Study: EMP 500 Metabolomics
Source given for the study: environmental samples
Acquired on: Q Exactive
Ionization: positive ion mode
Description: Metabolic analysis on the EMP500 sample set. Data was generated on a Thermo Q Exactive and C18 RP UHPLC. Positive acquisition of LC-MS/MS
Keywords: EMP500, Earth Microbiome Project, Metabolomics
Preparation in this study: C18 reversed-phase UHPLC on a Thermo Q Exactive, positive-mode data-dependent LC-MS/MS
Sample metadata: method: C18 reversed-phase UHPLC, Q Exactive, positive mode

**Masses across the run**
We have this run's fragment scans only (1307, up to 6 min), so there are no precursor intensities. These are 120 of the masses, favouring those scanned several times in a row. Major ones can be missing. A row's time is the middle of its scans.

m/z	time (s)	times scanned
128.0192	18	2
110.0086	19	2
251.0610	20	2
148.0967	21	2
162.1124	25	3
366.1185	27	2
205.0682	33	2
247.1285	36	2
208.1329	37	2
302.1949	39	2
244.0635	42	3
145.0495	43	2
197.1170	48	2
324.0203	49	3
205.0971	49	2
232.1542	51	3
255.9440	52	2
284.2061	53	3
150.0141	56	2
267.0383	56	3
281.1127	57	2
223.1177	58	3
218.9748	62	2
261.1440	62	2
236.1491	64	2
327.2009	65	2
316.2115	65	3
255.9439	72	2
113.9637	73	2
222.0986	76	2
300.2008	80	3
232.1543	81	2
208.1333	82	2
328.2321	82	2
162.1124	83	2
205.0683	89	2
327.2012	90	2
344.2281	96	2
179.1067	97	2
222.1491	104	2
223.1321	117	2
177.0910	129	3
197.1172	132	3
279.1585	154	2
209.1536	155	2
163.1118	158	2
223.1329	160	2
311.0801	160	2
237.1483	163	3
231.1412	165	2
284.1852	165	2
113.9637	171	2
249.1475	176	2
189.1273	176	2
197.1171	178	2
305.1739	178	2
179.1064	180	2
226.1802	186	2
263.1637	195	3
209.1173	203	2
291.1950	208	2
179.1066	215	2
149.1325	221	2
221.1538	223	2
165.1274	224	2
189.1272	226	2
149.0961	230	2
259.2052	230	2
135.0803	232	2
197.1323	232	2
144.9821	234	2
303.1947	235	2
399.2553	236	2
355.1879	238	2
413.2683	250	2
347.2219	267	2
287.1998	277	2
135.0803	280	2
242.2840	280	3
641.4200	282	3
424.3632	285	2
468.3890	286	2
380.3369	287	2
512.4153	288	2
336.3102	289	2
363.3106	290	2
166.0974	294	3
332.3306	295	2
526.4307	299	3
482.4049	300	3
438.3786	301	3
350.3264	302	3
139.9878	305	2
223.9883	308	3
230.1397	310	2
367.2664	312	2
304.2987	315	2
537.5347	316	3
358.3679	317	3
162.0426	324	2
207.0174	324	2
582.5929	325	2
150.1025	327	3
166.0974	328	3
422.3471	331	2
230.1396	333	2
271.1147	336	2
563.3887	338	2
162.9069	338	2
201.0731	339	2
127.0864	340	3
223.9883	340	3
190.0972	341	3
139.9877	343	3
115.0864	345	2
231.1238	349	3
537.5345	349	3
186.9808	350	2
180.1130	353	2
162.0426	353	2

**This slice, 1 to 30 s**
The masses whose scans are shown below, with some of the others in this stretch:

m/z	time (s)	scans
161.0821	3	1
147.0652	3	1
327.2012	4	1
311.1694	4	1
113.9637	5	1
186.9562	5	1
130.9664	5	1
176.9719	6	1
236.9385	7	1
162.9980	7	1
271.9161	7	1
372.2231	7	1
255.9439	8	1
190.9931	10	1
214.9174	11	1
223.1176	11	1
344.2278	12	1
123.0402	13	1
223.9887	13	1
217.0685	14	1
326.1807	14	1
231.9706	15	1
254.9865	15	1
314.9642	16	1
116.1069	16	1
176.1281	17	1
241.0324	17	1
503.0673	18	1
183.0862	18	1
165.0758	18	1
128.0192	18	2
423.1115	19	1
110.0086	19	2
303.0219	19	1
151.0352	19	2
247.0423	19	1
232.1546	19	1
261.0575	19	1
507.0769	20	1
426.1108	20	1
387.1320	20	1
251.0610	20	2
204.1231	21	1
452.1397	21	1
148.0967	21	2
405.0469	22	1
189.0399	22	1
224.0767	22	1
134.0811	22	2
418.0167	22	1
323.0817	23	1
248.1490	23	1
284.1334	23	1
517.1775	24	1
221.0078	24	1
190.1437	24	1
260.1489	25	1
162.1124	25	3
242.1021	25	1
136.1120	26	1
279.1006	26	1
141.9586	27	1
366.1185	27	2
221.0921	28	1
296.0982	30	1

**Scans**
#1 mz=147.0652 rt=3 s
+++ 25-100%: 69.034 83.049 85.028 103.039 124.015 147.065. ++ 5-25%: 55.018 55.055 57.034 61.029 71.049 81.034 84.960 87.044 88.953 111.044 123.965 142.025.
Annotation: The ion is C6H11O4+.
Possible structures (probability):
  0.21 Isosorbide, OC1COC2C(O)COC12 as [M+H]+
  0.08 1,5-anhydro-glucitol, OCC1OCC(O)C(O)C1O as [M+H-H2O]+
  0.07 Arabino-2-deoxyhexose, OCC1OC(O)CC(O)C1O as [M+H-H2O]+
  0.05 2-[(1R)-1,2-dihydroxyethyl]oxolane-3,4-diol, OCC(O)C1OCC(O)C1O as [M+H-H2O]+
  0.03 5-[(1R)-1,2-dihydroxyethyl]oxolane-2,4-diol, OCC(O)C1OC(O)CC1O as [M+H-H2O]+
  0.56 none of these

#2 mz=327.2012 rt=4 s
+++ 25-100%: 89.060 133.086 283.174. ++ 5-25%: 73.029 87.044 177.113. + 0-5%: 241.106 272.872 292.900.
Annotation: Best structure, with high confidence: heptaethylene glycol, OCCOCCOCCOCCOCCOCCOCCO (C14H30O8, [M+H]+). Class: Organooxygen compounds.
Possible structures for C14H30O8 [M+H]+ (probability):
  0.99 heptaethylene glycol, OCCOCCOCCOCCOCCOCCOCCO
  0.01 none of these

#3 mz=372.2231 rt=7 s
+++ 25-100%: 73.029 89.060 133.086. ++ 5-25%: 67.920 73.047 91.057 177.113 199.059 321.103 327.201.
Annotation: Ion C15H34NO9+, likely [M+NH4]+ of C15H30O9; structure open.
Possible structures for C15H30O9 [M+NH4]+ (probability):
  0.22 O=COCCOCCOCCOCCOCCOCCOCCO (in silico)
  0.05 O=C(O)CCOCCOCCOCCOCCOCCOCCO
  0.73 none of these

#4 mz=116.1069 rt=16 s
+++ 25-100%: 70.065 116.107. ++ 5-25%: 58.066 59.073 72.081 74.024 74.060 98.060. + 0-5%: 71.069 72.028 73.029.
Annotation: [M+H-H2O]+ of C6H15NO2; best candidate, uncertain: Diisopropanolamine, CC(O)CNCC(C)O. This ion alone may not settle the call.

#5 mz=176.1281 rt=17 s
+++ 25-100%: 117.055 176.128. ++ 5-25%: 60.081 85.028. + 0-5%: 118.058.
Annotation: The ion is C8H18NO3+. Class: Organonitrogen compounds.

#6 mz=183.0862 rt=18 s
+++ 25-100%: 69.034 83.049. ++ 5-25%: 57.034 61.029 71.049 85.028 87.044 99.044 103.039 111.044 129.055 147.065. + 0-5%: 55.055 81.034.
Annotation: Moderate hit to Mannitol, OC(CO)C(O)C(O)C(O)CO; C6H14O6 as [M+H]+. The formula is firmer than the structure. (Organic oxygen compounds / Organooxygen compounds)

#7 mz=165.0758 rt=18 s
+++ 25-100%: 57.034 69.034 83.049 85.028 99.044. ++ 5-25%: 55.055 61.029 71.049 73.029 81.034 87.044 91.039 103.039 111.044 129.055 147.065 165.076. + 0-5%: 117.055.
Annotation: Comes out with scan 6, and together they fit one molecule, C6H14O6, as [M+H]+ there and [M+H-H2O]+ here. So this ion is probably C6H13O5+.

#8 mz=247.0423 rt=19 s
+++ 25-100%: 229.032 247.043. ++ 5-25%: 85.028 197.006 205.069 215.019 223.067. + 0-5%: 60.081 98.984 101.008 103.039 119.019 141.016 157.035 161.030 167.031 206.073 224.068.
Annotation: Ion C7H12NaO8+, likely [M+Na]+ of C7H12O8; structure open.

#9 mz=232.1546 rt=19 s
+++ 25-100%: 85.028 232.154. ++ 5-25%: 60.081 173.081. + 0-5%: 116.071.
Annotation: Level 3: CAR 4:0 | C11H21NO4 | [M+H]+.

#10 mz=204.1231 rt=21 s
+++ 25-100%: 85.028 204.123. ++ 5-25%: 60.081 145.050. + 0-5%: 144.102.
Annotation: The ion is C9H18NO4+. Class: Carboxylic acids and derivatives.

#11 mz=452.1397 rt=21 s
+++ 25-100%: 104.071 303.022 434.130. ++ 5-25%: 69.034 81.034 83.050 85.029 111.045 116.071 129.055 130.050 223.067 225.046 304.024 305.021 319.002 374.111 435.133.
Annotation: Losses from the precursor: H2O to 434.130. Fragments with one fitting formula: 129.055 C6H9O3+, 111.045 C6H7O2+, 104.071 C4H10NO2+, 83.050 C5H7O+, 69.034 C4H5O+.

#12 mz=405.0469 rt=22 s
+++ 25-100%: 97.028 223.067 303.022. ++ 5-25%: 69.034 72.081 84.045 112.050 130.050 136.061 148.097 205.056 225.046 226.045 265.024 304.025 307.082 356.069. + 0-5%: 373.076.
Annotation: Fragments with one fitting formula: 148.097 C6H14NO3+, 130.050 C5H8NO3+, 112.050 C4H6N3O+, 84.045 C4H6NO+, 72.081 C4H10N+.

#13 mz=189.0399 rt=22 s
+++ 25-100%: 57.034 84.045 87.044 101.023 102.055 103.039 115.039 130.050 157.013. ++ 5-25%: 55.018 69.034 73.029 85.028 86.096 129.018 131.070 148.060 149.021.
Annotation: Losses from the precursor: CH4O to 157.013, C2H4O2 to 129.018, C2H2O3 to 115.039, C3H2O3 to 103.039. Fragments with one fitting formula: 115.039 C5H7O3+, 103.039 C4H7O3+, 101.023 C4H5O3+, 84.045 C4H6NO+, 57.034 C3H5O+. Commonly read as 84.045 (glutamate or glutamine fragment), though other structures fit.

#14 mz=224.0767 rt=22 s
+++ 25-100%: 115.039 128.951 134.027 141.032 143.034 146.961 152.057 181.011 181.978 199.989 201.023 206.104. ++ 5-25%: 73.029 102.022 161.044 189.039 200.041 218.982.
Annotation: Ion formula probably C7H14NO7+. This spectrum alone may not be enough to confirm it. Much of the strong signal is not assigned to this ion.

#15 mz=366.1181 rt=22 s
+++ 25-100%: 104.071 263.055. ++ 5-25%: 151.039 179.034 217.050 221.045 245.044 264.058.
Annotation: Ion formula probably C17H20NO8+.

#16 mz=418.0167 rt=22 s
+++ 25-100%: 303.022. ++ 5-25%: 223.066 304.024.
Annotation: Tentative formulas, best first: C16H17ClNO6S2+, score 0.11.

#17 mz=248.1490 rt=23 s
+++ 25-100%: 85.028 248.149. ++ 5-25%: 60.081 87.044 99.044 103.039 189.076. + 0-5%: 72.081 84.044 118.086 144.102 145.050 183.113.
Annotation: C11H21NO5, seen as [M+H]+: CAR 4:0;O. (acylcarnitine)

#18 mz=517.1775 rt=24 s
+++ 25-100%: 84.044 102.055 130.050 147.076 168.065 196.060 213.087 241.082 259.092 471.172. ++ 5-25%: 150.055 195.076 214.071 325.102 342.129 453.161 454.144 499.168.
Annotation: Ion formula probably C20H29N4O12+. Class: Carboxylic acids and derivatives.

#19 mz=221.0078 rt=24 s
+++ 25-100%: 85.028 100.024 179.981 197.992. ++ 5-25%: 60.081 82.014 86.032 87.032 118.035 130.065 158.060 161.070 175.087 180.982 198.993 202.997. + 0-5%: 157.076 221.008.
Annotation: Not annotated.

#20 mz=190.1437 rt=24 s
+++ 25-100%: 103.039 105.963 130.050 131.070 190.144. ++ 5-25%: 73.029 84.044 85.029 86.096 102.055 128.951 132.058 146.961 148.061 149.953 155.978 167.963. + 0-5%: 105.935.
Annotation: Ion formula probably C9H20NO3+.

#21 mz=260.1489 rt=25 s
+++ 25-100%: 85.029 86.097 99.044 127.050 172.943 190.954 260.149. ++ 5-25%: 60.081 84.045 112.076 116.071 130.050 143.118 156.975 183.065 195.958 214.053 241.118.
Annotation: [M+H]+ of CAR 5:1;O, C12H21NO5 (rule-based lipid annotation).

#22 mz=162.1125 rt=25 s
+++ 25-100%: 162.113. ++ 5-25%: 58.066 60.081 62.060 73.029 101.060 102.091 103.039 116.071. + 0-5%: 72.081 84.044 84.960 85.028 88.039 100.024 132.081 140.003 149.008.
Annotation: The ion is C7H16NO3+.

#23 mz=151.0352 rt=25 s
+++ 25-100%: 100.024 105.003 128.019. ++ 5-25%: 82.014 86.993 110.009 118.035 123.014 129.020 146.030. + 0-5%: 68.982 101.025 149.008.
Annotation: Probably not a sample metabolite as such: magnesium adduct ion, MgC5H7N2O2+.

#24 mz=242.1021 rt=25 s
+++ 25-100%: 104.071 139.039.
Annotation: Ion C11H16NO5+, likely [M+H]+ of C11H15NO5; structure open.
Possible structures for C11H15NO5 [M+H]+ (probability):
  0.14 COC(=O)CCNCc1cc(C(=O)O)oc1C
  0.86 none of these

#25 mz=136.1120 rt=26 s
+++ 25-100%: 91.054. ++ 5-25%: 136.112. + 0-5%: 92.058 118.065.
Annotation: The ion is C9H14N+.

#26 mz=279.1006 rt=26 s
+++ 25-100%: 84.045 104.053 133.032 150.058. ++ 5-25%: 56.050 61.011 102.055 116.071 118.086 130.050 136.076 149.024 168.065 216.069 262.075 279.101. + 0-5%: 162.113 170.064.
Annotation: Putatively gamma-Glutamylmethionine (C10H18N2O5S, [M+H]+): NC(CCC(=O)NC(CCSC)C(=O)O)C(=O)O. Belongs to Carboxylic acids and derivatives.

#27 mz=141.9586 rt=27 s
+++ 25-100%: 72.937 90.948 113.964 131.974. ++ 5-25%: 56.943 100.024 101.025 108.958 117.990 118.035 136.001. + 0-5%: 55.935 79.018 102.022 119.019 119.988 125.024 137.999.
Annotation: Reads as inorganic or metal-containing ion.

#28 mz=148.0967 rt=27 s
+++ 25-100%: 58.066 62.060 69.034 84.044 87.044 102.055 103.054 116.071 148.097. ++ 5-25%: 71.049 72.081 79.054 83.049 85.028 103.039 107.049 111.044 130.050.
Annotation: The ion is C6H14NO3+.

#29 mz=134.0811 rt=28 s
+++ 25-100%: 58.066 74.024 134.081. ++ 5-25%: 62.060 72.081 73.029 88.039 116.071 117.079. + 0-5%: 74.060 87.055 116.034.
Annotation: The ion is C5H12NO3+.

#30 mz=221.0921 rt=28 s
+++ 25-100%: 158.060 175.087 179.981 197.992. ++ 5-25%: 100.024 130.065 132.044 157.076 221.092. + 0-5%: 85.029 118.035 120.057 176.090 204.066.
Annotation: Ion C11H13N2O3+, likely [M+H]+ of C11H12N2O3; structure open.
Possible structures for C11H12N2O3 [M+H]+ (probability):
  0.44 Oxindolylalanine, NC(CC1C(=O)Nc2ccccc21)C(=O)O
  0.07 O=C(O)C1CC2c3ccccc3NOC2N1
  0.06 O=C(O)C1CC2c3ccccc3NC2N1O
  0.43 none of these

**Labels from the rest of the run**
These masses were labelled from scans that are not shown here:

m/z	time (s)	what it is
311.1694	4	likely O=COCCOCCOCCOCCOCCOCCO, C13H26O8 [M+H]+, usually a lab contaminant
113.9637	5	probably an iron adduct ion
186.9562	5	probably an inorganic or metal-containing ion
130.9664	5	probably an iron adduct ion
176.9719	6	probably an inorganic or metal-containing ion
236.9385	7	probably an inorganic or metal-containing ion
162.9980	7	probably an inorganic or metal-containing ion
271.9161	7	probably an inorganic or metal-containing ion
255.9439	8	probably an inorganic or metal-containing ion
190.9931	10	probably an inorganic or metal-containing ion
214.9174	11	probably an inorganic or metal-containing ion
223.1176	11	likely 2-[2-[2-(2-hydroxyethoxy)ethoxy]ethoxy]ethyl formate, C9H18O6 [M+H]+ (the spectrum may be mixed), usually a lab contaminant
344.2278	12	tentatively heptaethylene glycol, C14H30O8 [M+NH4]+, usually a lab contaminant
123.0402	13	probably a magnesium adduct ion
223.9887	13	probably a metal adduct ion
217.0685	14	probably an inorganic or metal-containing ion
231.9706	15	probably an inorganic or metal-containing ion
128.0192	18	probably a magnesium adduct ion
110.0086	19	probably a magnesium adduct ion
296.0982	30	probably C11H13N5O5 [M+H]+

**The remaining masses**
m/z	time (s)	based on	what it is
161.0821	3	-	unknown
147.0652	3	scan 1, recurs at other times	C6H11O4+ (perhaps background, or a peak's tail)
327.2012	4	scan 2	heptaethylene glycol, C14H30O8 [M+H]+, usually a lab contaminant
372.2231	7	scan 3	probably C15H30O9 [M+NH4]+
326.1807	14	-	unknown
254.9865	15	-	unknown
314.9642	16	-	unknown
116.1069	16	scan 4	tentatively Diisopropanolamine, C6H15NO2 [M+H-H2O]+, usually a lab contaminant
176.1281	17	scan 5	C8H18NO3+
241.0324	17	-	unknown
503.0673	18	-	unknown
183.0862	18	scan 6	tentatively Mannitol or an isomer, C6H14O6 [M+H]+
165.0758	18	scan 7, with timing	probably [M+H-H2O]+ of the molecule that gives 183.0862 (tentatively Mannitol or an isomer)
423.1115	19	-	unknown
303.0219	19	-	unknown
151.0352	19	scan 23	probably a magnesium adduct ion
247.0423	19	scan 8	probably C7H12O8 [M+Na]+
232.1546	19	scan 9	CAR 4:0, C11H21NO4 [M+H]+
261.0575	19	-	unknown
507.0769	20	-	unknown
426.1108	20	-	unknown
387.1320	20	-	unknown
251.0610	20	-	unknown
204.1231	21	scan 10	C9H18NO4+
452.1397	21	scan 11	unknown
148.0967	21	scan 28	C6H14NO3+
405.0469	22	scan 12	unknown
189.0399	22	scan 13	unknown
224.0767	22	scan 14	tentatively C7H14NO7+ (the spectrum may be mixed)
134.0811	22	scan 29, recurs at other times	C5H12NO3+ (perhaps background, or a peak's tail)
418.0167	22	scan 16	unknown
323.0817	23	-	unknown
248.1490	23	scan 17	putatively CAR 4:0;O, C11H21NO5 [M+H]+
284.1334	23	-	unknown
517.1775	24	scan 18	tentatively C20H29N4O12+
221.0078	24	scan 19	unknown
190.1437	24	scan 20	tentatively C9H20NO3+
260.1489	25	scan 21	CAR 5:1;O, C12H21NO5 [M+H]+
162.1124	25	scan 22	C7H16NO3+
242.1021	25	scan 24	probably C11H15NO5 [M+H]+
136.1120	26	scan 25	C9H14N+
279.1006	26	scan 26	putatively gamma-Glutamylmethionine, C10H18N2O5S [M+H]+
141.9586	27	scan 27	probably an inorganic or metal-containing ion
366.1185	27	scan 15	tentatively C17H20NO8+
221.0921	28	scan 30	probably C11H12N2O3 [M+H]+

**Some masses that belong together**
- At 18 s, 2 masses probably come from one molecule, tentatively Mannitol or an isomer (C6H14O6): 183.0862 [M+H]+ and 165.0758 [M+H-H2O]+.